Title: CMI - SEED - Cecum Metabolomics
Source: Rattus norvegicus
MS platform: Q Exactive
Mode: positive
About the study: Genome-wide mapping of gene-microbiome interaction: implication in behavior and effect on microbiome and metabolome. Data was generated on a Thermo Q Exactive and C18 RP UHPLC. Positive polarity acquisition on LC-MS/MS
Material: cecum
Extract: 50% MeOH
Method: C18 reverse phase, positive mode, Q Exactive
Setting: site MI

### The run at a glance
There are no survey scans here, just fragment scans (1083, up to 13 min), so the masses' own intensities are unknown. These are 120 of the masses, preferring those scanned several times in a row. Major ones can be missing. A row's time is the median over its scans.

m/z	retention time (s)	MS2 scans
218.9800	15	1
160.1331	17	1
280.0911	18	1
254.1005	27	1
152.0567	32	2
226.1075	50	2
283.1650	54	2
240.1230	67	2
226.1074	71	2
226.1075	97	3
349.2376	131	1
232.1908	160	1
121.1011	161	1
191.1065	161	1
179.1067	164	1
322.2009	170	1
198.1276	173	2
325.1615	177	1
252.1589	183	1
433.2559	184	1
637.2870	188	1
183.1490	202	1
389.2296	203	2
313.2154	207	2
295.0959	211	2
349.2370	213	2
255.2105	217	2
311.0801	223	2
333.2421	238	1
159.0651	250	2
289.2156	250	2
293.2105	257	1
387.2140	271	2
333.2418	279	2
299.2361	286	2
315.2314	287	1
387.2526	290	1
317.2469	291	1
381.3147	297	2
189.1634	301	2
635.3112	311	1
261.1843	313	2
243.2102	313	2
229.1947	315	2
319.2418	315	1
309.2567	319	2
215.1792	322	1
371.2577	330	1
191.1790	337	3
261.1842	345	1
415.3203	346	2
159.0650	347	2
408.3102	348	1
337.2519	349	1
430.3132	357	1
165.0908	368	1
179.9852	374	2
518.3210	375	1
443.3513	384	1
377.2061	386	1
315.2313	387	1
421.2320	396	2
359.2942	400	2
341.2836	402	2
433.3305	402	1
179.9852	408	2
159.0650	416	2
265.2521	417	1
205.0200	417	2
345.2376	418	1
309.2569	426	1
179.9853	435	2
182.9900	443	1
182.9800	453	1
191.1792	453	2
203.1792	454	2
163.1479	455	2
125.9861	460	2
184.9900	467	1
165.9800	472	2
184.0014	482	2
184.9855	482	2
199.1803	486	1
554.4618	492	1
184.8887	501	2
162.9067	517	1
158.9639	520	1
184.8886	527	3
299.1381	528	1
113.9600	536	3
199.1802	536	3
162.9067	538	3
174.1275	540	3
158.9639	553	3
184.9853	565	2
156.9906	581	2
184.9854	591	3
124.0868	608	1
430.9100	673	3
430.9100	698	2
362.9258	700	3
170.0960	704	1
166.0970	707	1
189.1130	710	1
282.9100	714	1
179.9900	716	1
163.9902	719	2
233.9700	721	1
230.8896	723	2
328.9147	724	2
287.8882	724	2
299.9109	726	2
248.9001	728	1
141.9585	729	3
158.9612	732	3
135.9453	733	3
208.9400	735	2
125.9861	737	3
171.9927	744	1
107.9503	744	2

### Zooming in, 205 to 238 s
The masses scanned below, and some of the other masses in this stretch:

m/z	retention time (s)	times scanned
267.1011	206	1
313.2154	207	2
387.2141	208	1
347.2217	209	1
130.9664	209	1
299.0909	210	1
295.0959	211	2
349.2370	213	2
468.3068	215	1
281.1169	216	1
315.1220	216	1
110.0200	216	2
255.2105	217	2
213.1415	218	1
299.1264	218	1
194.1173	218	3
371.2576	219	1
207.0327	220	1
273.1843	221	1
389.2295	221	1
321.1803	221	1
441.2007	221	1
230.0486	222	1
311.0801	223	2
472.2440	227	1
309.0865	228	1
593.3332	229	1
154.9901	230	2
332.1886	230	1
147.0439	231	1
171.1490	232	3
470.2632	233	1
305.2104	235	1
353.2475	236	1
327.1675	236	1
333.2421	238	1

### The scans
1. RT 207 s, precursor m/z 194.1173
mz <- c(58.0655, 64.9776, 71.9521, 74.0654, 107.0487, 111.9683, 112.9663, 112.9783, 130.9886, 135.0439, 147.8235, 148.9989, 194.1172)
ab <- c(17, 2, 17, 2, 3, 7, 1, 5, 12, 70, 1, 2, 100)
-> Likely formula C11H16NO2 ([M]+, ion C11H16NO2+). Estimated probability 0.81.
Chance of each structure for C11H16NO2 [M]+: (4-carboxyphenyl)methyl-trimethylazanium, C[N+](C)(C)Cc1ccc(C(=O)O)cc1 0.48 | (3-carboxyphenyl)methyl-trimethylazanium, C[N+](C)(C)Cc1cccc(C(=O)O)c1 0.03 | none of these 0.49
Annotated peaks: 58.0655: C3H8N+ | 135.0439: C8H7O2+ (C3H9N lost) | 194.1172: precursor

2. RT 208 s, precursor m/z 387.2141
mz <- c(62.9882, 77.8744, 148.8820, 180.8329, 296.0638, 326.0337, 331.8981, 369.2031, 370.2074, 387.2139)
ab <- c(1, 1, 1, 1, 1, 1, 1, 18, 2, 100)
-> Tentative composition C21H32NaO5+. Estimated probability 0.90.
Annotated peaks: 369.2031: C21H30NaO4+ (H2O lost) | 387.2139: precursor

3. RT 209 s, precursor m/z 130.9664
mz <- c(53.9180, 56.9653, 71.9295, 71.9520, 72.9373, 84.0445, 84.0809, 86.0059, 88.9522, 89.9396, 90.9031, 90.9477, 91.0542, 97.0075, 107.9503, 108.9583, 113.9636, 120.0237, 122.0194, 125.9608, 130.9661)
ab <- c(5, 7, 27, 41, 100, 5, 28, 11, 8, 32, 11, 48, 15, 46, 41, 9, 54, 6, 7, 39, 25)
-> Reads as inorganic or metal-containing ion. Estimated probability 0.80.

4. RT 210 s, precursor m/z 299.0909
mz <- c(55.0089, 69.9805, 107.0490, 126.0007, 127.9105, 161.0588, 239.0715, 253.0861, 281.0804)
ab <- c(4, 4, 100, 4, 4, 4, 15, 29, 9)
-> Likely formula C17H14O5 ([M+H]+, ion C17H15O5+). Estimated probability 0.86.
Chance of each structure for C17H14O5 [M+H]+: O=C1C=C(c2ccc(O)cc2O)C(Cc2ccc(O)cc2)O1 0.49 | O=C(O)C=C1c2ccc(O)cc2OC1Cc1ccc(O)cc1 0.04 | O=C1OC(Cc2ccc(O)cc2)C(c2ccc(O)cc2)=C1O 0.03 | none of these 0.44
Annotated peaks: 107.0490: C7H7O+ | 253.0861: C16H13O3+ (CH2O2 lost) | 281.0804: C17H13O4+ (H2O lost)

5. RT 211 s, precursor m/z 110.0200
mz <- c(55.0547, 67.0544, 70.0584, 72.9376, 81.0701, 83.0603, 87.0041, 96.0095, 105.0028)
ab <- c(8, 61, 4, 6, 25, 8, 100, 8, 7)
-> Reads as inorganic or metal-containing ion. This scan alone may not settle the call. Estimated probability 0.90.

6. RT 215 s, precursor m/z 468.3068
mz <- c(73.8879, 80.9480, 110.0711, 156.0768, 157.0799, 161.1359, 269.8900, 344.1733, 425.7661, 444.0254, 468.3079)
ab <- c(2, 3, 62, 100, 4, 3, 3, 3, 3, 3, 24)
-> Composition C24H42N3O6+; not identified further. This scan alone may not settle the call. Estimated probability 0.92.
Annotated peaks: 110.0711: C5H8N3+ | 156.0768: C6H10N3O2+ | 468.3079: precursor

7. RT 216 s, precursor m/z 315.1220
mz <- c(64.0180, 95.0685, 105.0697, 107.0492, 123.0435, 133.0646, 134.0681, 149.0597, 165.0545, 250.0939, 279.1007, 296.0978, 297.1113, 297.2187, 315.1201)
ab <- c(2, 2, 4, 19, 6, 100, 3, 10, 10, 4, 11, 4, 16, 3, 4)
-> Likely formula C18H18O5 ([M+H]+, ion C18H19O5+). Estimated probability 0.98. Class: Furanoid lignans.
Chance of each structure for C18H18O5 [M+H]+: 5-Hydroxyenterolactone, O=C1OCC(Cc2cccc(O)c2)C1Cc1cc(O)cc(O)c1 0.26 | 4'-Hydroxyenterolactone, O=C1OCC(Cc2ccc(O)c(O)c2)C1Cc1cccc(O)c1 0.10 | 4-Hydroxyenterolactone, O=C1OCC(Cc2cccc(O)c2)C1Cc1ccc(O)c(O)c1 0.08 | 6'-Hydroxyenterolactone, O=C1OCC(Cc2cc(O)ccc2O)C1Cc1cccc(O)c1 0.04 | 6-Hydroxyenterolactone, O=C1OCC(Cc2cccc(O)c2)C1Cc1cc(O)ccc1O 0.04 | none of these 0.48
Annotated peaks: 105.0697: C8H9+ | 107.0492: C7H7O+ | 123.0435: C7H7O2+ | 133.0646: C9H9O+ | 149.0597: C9H9O2+ | 165.0545: C9H9O3+ | 279.1007: C18H15O3+ (2 H2O lost) | 297.1113: C18H17O4+ (H2O lost) | 315.1201: precursor

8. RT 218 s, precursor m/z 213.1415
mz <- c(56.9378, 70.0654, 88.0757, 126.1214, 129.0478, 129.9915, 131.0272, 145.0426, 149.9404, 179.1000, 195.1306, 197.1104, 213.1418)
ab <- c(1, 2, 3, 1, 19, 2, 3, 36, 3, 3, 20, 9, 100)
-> Mass differences fit H2O to 195.1306. Fragments with one fitting formula: 70.0654 C4H8N+.

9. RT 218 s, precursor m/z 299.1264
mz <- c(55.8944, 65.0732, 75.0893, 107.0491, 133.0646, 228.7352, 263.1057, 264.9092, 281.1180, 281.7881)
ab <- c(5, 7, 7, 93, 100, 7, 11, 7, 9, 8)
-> Likely Enterolactone, O=C1OCC(Cc2cccc(O)c2)C1Cc1cccc(O)c1 or a close isomer (C18H18O4, [M+H]+). Estimated probability 0.76.
Chance of each structure for C18H18O4 [M+H]+: Enterolactone, O=C1OCC(Cc2cccc(O)c2)C1Cc1cccc(O)c1 0.26 | 4,4-bis[(3-hydroxyphenyl)methyl]oxolan-2-one, O=C1CC(Cc2cccc(O)c2)(Cc2cccc(O)c2)CO1 0.03 | none of these 0.71
Annotated peaks: 107.0491: C7H7O+ | 133.0646: C9H9O+ | 263.1057: C18H15O2+ (2 H2O lost)

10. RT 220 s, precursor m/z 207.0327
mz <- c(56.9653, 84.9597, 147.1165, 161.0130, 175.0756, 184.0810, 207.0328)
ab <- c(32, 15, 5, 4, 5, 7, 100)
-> Probably not a sample metabolite as such: calcium adduct ion, CaC9H11O3+. Estimated probability 0.52.

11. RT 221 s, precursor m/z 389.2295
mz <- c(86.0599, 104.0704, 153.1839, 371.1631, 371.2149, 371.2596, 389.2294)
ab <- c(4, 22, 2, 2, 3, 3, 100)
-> Tentative composition C21H34NaO5+. This scan alone may not settle the call.

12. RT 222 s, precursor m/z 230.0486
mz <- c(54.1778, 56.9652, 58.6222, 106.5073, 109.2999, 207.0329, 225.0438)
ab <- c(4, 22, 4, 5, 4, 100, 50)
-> Reads as siloxane background ion. Estimated probability 0.95.

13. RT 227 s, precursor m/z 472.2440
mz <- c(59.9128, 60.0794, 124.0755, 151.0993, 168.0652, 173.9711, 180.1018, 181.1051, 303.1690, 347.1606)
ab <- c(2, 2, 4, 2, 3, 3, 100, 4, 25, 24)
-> Ranked ion formulas (unconfirmed): C25H34N3O6+, score 0.17.

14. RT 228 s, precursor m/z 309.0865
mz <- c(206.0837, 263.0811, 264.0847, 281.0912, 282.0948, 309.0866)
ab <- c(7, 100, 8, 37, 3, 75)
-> Likely Flazin, O=C(O)c1cc2c([nH]c3ccccc32)c(-c2ccc(CO)o2)n1 (C17H12N2O4, [M+H]+). Estimated probability 0.75.
Chance of each structure for C17H12N2O4 [M+H]+: Flazin, O=C(O)c1cc2c([nH]c3ccccc32)c(-c2ccc(CO)o2)n1 0.75 | none of these 0.25
Annotated peaks: 263.0811: C16H11N2O2+ (CH2O2 lost) | 281.0912: C16H13N2O3+ (CO lost) | 309.0866: precursor

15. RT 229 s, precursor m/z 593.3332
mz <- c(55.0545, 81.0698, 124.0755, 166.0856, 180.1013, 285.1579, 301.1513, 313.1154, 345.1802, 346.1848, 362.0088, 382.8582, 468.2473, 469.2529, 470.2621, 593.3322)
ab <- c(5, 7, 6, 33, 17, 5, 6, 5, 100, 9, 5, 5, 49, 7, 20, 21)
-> [M+H]+ of C33H44N4O6; best candidate, uncertain: Urobilinogen, CCC1=C(C)C(Cc2[nH]c(Cc3[nH]c(CC4NC(=O)C(C)=C4CC)c(C)c3CCC(=O)O)c(CCC(=O)O)c2C)NC1=O. Estimated probability 0.53. Class: Tetrapyrroles and derivatives.
Chance of each structure for C33H44N4O6 [M+H]+: Urobilinogen, CCC1=C(C)C(Cc2[nH]c(Cc3[nH]c(CC4NC(=O)C(C)=C4CC)c(C)c3CCC(=O)O)c(CCC(=O)O)c2C)NC1=O 0.53 | none of these 0.47
Annotated peaks: 55.0545: C4H7+ | 81.0698: C6H9+ | 124.0755: C7H10NO+ | 166.0856: C9H12NO2+ | 180.1013: C10H14NO2+ | 301.1513: C12H21N4O5+ | 345.1802: C19H25N2O4+ | 468.2473: C26H34N3O5+ | 593.3322: precursor

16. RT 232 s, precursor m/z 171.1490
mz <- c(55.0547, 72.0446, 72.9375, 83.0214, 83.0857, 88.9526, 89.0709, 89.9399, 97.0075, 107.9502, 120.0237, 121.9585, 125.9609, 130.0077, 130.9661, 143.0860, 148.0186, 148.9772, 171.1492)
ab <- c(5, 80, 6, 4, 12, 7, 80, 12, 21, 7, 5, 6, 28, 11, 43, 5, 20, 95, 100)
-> Tentative composition C9H19N2O+.

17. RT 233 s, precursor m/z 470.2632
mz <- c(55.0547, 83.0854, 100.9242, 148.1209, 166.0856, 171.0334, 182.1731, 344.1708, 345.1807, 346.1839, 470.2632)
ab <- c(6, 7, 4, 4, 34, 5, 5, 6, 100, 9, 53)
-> Tentative composition C26H36N3O5+. Possibly formed in the source. Estimated probability 0.56.
Annotated peaks: 55.0547: C4H7+ | 83.0854: C6H11+ | 166.0856: C9H12NO2+ | 345.1807: C19H25N2O4+ | 470.2632: precursor

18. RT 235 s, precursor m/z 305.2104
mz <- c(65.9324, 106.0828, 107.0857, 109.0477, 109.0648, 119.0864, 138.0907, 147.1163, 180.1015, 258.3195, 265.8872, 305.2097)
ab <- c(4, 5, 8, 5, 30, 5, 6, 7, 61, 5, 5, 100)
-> Composition C19H29O3+; not identified further. This scan alone may not settle the call.

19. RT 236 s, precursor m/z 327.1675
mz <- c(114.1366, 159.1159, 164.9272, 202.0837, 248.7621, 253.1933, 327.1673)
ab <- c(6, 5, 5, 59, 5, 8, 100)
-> Likely formula C17H24N2O3 ([M+Na]+, ion C17H24N2NaO3+). This scan alone may not settle the call. Estimated probability 0.87.
Annotated peaks: 159.1159: C12H15+ | 202.0837: C10H13NNaO2+ | 327.1673: precursor

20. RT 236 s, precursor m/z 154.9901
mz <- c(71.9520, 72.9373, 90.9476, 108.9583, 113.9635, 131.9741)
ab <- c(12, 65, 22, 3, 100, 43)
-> Reads as inorganic or metal-containing ion. Estimated probability 0.80.

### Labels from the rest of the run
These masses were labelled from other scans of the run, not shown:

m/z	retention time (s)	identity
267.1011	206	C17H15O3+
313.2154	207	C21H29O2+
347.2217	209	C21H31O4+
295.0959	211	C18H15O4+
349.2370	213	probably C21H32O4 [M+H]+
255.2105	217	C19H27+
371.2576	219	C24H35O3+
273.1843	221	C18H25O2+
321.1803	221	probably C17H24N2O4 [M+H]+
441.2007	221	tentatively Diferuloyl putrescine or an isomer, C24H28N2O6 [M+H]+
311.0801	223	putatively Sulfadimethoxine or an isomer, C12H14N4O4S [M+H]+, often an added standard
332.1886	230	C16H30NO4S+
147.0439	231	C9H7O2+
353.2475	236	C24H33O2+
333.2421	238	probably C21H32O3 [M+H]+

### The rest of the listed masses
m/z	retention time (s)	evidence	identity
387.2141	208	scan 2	tentatively C21H32NaO5+
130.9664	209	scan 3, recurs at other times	probably an inorganic or metal-containing ion (perhaps background, or a peak's tail)
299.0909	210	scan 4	probably C17H14O5 [M+H]+
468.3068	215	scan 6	probably C24H42N3O6+
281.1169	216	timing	probably [M+H-H2O]+ of the molecule that gives 299.1264 (likely Enterolactone or an isomer)
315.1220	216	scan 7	probably C18H18O5 [M+H]+
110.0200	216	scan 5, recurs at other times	probably an inorganic or metal-containing ion (perhaps background, or a peak's tail)
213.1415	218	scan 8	unassigned
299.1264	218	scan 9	likely Enterolactone or an isomer, C18H18O4 [M+H]+
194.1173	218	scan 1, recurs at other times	probably C11H16NO2 [M]+ (perhaps background, or a peak's tail)
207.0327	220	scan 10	probably a calcium adduct ion
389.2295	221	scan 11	tentatively C21H34NaO5+
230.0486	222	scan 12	probably a siloxane background ion
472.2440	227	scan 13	unassigned
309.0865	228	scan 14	likely Flazin, C17H12N2O4 [M+H]+
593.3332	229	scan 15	tentatively Urobilinogen, C33H44N4O6 [M+H]+
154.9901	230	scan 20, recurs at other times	probably an inorganic or metal-containing ion (perhaps background, or a peak's tail)
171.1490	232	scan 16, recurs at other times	tentatively C9H19N2O+ (perhaps background, or a peak's tail)
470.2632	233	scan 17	tentatively C26H36N3O5+
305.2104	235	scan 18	probably C19H29O3+
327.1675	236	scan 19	probably C17H24N2O3 [M+Na]+

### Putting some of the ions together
- At 218 s, 2 masses probably come from one molecule, likely Enterolactone or an isomer (C18H18O4): 299.1264 [M+H]+ and 281.1169 [M+H-H2O]+.